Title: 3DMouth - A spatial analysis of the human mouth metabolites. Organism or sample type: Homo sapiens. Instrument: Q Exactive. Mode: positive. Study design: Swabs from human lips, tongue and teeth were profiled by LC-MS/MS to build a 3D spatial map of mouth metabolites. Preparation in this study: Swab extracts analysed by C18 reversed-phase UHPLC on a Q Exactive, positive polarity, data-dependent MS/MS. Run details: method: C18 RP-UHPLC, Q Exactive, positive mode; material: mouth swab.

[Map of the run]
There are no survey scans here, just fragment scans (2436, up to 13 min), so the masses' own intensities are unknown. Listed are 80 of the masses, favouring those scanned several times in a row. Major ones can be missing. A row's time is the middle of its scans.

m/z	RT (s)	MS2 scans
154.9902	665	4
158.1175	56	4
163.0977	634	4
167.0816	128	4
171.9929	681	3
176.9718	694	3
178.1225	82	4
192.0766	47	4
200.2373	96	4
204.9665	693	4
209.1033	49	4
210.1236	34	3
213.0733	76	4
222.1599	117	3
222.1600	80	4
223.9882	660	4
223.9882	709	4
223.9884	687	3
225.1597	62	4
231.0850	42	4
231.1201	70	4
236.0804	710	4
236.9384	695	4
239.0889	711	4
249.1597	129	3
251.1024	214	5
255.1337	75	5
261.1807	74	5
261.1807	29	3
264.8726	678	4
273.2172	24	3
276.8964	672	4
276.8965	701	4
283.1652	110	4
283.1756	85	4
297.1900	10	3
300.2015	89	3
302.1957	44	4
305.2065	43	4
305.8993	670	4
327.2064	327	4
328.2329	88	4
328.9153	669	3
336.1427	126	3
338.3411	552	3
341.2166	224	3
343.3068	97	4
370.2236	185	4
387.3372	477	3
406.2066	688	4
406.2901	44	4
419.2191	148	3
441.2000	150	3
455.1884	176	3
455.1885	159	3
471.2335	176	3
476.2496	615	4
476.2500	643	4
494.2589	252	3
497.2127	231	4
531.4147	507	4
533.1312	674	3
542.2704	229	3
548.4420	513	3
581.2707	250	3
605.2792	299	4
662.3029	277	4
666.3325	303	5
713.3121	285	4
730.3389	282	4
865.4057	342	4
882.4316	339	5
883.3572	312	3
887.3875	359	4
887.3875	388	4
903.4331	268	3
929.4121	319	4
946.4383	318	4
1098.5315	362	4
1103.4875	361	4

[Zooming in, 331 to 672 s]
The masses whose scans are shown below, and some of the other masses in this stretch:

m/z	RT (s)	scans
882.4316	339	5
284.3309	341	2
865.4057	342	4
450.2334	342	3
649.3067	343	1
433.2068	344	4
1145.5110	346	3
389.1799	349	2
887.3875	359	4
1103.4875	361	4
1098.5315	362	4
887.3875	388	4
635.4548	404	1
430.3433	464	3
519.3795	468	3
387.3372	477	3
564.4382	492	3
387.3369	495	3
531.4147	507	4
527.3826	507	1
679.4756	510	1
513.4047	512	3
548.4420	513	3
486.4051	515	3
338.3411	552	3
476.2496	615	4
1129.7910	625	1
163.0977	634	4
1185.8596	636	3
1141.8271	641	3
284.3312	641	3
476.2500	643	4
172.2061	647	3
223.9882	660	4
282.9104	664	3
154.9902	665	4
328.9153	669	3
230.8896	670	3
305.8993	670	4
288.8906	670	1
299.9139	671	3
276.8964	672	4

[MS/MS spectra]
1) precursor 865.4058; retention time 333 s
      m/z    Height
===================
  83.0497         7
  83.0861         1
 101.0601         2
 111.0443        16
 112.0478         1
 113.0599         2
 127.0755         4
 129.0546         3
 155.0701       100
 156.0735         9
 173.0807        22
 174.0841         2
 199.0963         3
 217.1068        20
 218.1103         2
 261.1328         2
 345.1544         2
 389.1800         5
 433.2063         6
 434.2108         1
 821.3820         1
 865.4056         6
Ion formula probably C40H65O20+.
Peak formulas, by exact mass: m/z 83.0497 C5H7O+; m/z 111.0443 C6H7O2+; m/z 127.0755 C7H11O2+; m/z 217.1068 C10H17O5+; m/z 865.4056 C40H65O20+ (precursor)

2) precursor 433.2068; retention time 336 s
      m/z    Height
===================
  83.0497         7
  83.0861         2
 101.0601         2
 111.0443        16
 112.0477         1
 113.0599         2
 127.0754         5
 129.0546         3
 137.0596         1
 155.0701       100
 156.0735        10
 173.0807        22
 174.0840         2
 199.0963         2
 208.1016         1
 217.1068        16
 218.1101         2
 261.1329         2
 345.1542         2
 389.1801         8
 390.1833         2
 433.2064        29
[M+H]+ of C20H32O10; best candidate, uncertain: 1,4,7,14,17,20-hexaoxacyclohexacosane-8,13,21,26-tetrone, O=C1CCCCC(=O)OCCOCCOC(=O)CCCCC(=O)OCCOCCO1. Class: Carboxylic acids and derivatives.
Peak formulas, by exact mass: m/z 83.0497 C5H7O+; m/z 111.0443 C6H7O2+; m/z 127.0754 C7H11O2+; m/z 217.1068 C10H17O5+; m/z 389.1801 C18H29O9+ (loss of C2H4O); m/z 433.2064 C20H33O10+ (precursor)
Chance of each structure for C20H32O10 [M+H]+: 1,4,7,14,17,20-hexaoxacyclohexacosane-8,13,21,26-tetrone, O=C1CCCCC(=O)OCCOCCOC(=O)CCCCC(=O)OCCOCCO1 0.67; none of these 0.33

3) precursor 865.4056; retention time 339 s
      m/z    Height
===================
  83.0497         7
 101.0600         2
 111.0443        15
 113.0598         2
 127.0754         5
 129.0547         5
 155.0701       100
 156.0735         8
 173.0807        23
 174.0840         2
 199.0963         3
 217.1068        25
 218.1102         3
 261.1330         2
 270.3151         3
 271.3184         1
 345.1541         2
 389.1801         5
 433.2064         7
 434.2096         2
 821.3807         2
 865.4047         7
Ion formula probably C40H65O20+.
Peak formulas, by exact mass: m/z 83.0497 C5H7O+; m/z 111.0443 C6H7O2+; m/z 127.0754 C7H11O2+; m/z 129.0547 C6H9O3+; m/z 217.1068 C10H17O5+; m/z 865.4047 C40H65O20+ (precursor)

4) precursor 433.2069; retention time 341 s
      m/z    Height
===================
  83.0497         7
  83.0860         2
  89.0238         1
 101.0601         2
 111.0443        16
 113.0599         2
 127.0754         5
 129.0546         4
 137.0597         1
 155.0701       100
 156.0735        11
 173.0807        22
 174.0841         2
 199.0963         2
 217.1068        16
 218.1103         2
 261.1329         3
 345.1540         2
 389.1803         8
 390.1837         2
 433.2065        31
[M+H]+ of C20H32O10; best candidate, uncertain: 1,4,7,14,17,20-hexaoxacyclohexacosane-8,13,21,26-tetrone, O=C1CCCCC(=O)OCCOCCOC(=O)CCCCC(=O)OCCOCCO1. Class: Carboxylic acids and derivatives.
Peak formulas, by exact mass: m/z 83.0497 C5H7O+; m/z 111.0443 C6H7O2+; m/z 127.0754 C7H11O2+; m/z 217.1068 C10H17O5+; m/z 389.1803 C18H29O9+ (loss of C2H4O); m/z 433.2065 C20H33O10+ (precursor)
Chance of each structure for C20H32O10 [M+H]+: 1,4,7,14,17,20-hexaoxacyclohexacosane-8,13,21,26-tetrone, O=C1CCCCC(=O)OCCOCCOC(=O)CCCCC(=O)OCCOCCO1 0.67; none of these 0.33

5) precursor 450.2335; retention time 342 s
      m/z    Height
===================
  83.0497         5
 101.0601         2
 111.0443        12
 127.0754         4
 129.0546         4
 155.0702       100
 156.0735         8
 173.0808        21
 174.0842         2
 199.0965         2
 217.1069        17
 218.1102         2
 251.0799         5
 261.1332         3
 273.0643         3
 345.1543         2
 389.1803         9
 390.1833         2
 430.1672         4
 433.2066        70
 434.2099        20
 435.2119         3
Likely 1,4,7,14,17,20-hexaoxacyclohexacosane-8,13,21,26-tetrone, O=C1CCCCC(=O)OCCOCCOC(=O)CCCCC(=O)OCCOCCO1 (C20H32O10, [M+NH4]+).
Peak formulas, by exact mass: m/z 83.0497 C5H7O+; m/z 111.0443 C6H7O2+; m/z 217.1069 C10H17O5+; m/z 389.1803 C18H29O9+ (loss of C2H7NO); m/z 433.2066 C20H33O10+ (loss of NH3)
Chance of each structure for C20H32O10 [M+NH4]+: 1,4,7,14,17,20-hexaoxacyclohexacosane-8,13,21,26-tetrone, O=C1CCCCC(=O)OCCOCCOC(=O)CCCCC(=O)OCCOCCO1 0.74; none of these 0.26

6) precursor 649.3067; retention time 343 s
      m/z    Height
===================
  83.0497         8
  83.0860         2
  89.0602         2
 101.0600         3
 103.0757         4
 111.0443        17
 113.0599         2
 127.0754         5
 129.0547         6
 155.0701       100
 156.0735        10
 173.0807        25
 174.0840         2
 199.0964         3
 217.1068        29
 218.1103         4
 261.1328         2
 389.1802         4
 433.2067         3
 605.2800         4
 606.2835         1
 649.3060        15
Ion formula probably C30H49O15+.
Peak formulas, by exact mass: m/z 83.0497 C5H7O+; m/z 103.0757 C5H11O2+; m/z 111.0443 C6H7O2+; m/z 127.0754 C7H11O2+; m/z 129.0547 C6H9O3+; m/z 217.1068 C10H17O5+; m/z 649.3060 C30H49O15+ (precursor)
Chance of each structure for C30H48O15 [M+H]+: O=C1CCCCC(=O)OCCOCCOC(=O)CCCCC(=O)OCCOCCOC(=O)CCCCC(=O)OCCOCCO1 (in silico) 0.22; none of these 0.78

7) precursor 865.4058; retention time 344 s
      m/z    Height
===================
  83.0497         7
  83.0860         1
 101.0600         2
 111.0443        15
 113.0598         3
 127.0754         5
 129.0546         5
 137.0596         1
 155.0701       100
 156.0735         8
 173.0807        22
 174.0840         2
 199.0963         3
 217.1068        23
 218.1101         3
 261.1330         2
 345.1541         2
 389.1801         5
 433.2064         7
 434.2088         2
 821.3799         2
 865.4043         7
Ion formula probably C40H65O20+.
Peak formulas, by exact mass: m/z 83.0497 C5H7O+; m/z 111.0443 C6H7O2+; m/z 127.0754 C7H11O2+; m/z 129.0546 C6H9O3+; m/z 217.1068 C10H17O5+; m/z 865.4043 C40H65O20+ (precursor)

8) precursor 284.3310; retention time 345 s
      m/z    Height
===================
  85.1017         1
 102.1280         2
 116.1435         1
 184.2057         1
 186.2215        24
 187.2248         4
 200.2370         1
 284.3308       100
Ion formula probably C19H42N+.
Peak formulas, by exact mass: m/z 102.1280 C6H16N+; m/z 186.2215 C12H28N+ (loss of C7H14); m/z 284.3308 C19H42N+ (precursor)

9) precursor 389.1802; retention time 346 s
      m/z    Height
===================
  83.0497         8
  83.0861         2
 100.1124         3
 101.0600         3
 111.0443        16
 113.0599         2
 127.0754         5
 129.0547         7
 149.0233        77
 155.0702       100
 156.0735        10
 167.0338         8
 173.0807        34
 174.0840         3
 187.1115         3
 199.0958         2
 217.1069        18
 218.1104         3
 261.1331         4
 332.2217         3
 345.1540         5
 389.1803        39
[M+H]+ of C18H28O9; best candidate, uncertain: 1,4,7,14,17-pentaoxacyclotricosane-8,13,18,23-tetrone, O=C1CCCCC(=O)OCCOC(=O)CCCCC(=O)OCCOCCO1.
Peak formulas, by exact mass: m/z 83.0497 C5H7O+; m/z 111.0443 C6H7O2+; m/z 127.0754 C7H11O2+; m/z 129.0547 C6H9O3+; m/z 149.0233 C8H5O3+; m/z 167.0338 C8H7O4+; m/z 217.1069 C10H17O5+; m/z 345.1540 C16H25O8+ (loss of C2H4O); m/z 389.1803 C18H29O9+ (precursor)
Chance of each structure for C18H28O9 [M+H]+: 1,4,7,14,17-pentaoxacyclotricosane-8,13,18,23-tetrone, O=C1CCCCC(=O)OCCOC(=O)CCCCC(=O)OCCOCCO1 0.65; none of these 0.35

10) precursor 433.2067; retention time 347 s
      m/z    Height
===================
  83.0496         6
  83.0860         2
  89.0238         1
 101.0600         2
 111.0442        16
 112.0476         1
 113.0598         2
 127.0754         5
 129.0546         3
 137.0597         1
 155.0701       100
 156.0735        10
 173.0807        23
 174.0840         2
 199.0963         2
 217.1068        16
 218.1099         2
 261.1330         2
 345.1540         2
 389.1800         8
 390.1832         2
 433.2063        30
[M+H]+ of C20H32O10; best candidate, uncertain: 1,4,7,14,17,20-hexaoxacyclohexacosane-8,13,21,26-tetrone, O=C1CCCCC(=O)OCCOCCOC(=O)CCCCC(=O)OCCOCCO1. Class: Carboxylic acids and derivatives.
Peak formulas, by exact mass: m/z 83.0496 C5H7O+; m/z 111.0442 C6H7O2+; m/z 127.0754 C7H11O2+; m/z 217.1068 C10H17O5+; m/z 389.1800 C18H29O9+ (loss of C2H4O); m/z 433.2063 C20H33O10+ (precursor)
Chance of each structure for C20H32O10 [M+H]+: 1,4,7,14,17,20-hexaoxacyclohexacosane-8,13,21,26-tetrone, O=C1CCCCC(=O)OCCOCCOC(=O)CCCCC(=O)OCCOCCO1 0.67; none of these 0.33

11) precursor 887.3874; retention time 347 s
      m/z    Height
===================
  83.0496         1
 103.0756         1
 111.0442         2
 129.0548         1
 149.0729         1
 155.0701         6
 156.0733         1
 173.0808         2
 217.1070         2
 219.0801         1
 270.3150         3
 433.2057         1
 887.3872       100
Likely formula C40H64O20 ([M+Na]+, ion C40H64NaO20+). Another ion of the same compound would help confirm this.
Peak formulas, by exact mass: m/z 83.0496 C5H7O+; m/z 103.0756 C5H11O2+; m/z 111.0442 C6H7O2+; m/z 129.0548 C6H9O3+; m/z 887.3872 C40H64NaO20+ (precursor)

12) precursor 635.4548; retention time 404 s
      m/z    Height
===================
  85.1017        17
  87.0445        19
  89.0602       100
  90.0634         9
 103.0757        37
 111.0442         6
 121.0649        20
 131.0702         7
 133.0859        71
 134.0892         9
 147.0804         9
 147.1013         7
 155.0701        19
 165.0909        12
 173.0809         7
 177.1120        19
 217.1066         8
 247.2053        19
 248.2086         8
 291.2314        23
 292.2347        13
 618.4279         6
Likely Nonoxynol-9, CCCCCCCCCc1ccc(OCCOCCOCCOCCOCCOCCOCCOCCOCCO)cc1 (C33H60O10, [M+NH4]+). The selected precursor is its M+1 isotope peak.

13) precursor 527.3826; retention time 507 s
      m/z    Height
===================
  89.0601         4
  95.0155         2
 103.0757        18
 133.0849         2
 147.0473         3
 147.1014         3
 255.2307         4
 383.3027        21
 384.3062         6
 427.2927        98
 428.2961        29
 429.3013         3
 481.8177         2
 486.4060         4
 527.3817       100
Formula candidates: C32H51N2O4+ 0.14. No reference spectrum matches.

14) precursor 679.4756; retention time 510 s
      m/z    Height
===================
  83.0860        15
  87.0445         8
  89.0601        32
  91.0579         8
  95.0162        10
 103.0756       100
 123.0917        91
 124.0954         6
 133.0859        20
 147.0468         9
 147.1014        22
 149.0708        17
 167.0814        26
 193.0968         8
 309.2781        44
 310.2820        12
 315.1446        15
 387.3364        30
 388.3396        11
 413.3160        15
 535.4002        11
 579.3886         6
Small ions: 89.0601 C4H9O2+, 87.0445 C4H7O2+, 83.0860 C6H11+. Possible markers: 89.0601 (polyethylene glycol unit). No formula scored well. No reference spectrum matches.

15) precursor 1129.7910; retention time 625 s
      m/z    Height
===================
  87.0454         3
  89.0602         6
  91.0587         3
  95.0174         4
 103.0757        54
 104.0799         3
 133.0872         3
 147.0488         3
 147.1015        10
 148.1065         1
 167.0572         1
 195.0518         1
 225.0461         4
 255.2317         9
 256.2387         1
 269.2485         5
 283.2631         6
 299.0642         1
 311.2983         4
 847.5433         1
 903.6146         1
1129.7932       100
Small ions: 89.0602 C4H9O2+, 87.0454 C4H7O2+. No formula scored well. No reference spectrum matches.

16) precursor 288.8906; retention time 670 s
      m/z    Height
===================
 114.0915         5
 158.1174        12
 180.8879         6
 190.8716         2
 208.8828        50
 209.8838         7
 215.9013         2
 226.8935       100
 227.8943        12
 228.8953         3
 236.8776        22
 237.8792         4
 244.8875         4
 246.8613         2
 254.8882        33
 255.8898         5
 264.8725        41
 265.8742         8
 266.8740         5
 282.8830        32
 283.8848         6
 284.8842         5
Reads as inorganic or metal-containing ion.

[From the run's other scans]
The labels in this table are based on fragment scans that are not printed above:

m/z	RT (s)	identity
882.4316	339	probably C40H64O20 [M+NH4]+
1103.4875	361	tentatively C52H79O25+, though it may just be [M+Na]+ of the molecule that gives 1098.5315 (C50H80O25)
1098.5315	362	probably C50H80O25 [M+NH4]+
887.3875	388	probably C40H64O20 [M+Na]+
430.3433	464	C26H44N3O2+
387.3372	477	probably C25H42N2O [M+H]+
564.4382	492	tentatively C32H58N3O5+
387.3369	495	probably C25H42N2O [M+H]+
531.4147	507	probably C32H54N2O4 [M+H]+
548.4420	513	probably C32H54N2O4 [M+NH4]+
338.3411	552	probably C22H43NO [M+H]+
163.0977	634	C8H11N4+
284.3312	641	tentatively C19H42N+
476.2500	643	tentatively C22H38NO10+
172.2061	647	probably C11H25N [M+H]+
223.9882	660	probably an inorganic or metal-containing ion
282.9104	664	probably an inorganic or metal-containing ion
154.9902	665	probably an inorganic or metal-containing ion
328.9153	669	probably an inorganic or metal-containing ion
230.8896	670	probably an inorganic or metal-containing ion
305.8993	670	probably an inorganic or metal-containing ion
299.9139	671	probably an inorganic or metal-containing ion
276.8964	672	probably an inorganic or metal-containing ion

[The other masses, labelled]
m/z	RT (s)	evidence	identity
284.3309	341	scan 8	tentatively C19H42N+
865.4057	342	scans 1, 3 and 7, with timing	probably [M+H]+ of the molecule that gives 882.4316 (C40H64O20)
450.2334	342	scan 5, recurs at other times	likely 1,4,7,14,17,20-hexaoxacyclohexacosane-8,13,21,26-tetrone, C20H32O10 [M+NH4]+, usually a lab contaminant (perhaps background, or a peak's tail)
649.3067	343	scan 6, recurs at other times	tentatively C30H49O15+ (perhaps background, or a peak's tail)
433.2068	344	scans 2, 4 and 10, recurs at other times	tentatively 1,4,7,14,17,20-hexaoxacyclohexacosane-8,13,21,26-tetrone, C20H32O10 [M+H]+, usually a lab contaminant (perhaps background, or a peak's tail)
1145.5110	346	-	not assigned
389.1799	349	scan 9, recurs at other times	tentatively 1,4,7,14,17-pentaoxacyclotricosane-8,13,18,23-tetrone, C18H28O9 [M+H]+, usually a lab contaminant (perhaps background, or a peak's tail)
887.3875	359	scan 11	probably C40H64O20 [M+Na]+
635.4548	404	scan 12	perhaps an isotope peak of C33H64NO10+
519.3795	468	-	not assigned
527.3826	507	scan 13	not assigned
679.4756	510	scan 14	not assigned
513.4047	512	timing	probably [M+H-H2O]+ of the molecule that gives 548.4420 (C32H54N2O4)
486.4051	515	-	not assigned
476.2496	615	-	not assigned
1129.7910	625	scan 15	not assigned
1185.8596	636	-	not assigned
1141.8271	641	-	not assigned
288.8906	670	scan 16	probably an inorganic or metal-containing ion

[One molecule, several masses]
- At 339 s, 2 masses probably come from one molecule, C40H64O20: 882.4316 [M+NH4]+ and 865.4057 [M+H]+.
- At 513 s, 2 masses probably come from one molecule, C32H54N2O4: 548.4420 [M+NH4]+ and 513.4047 [M+H-H2O]+.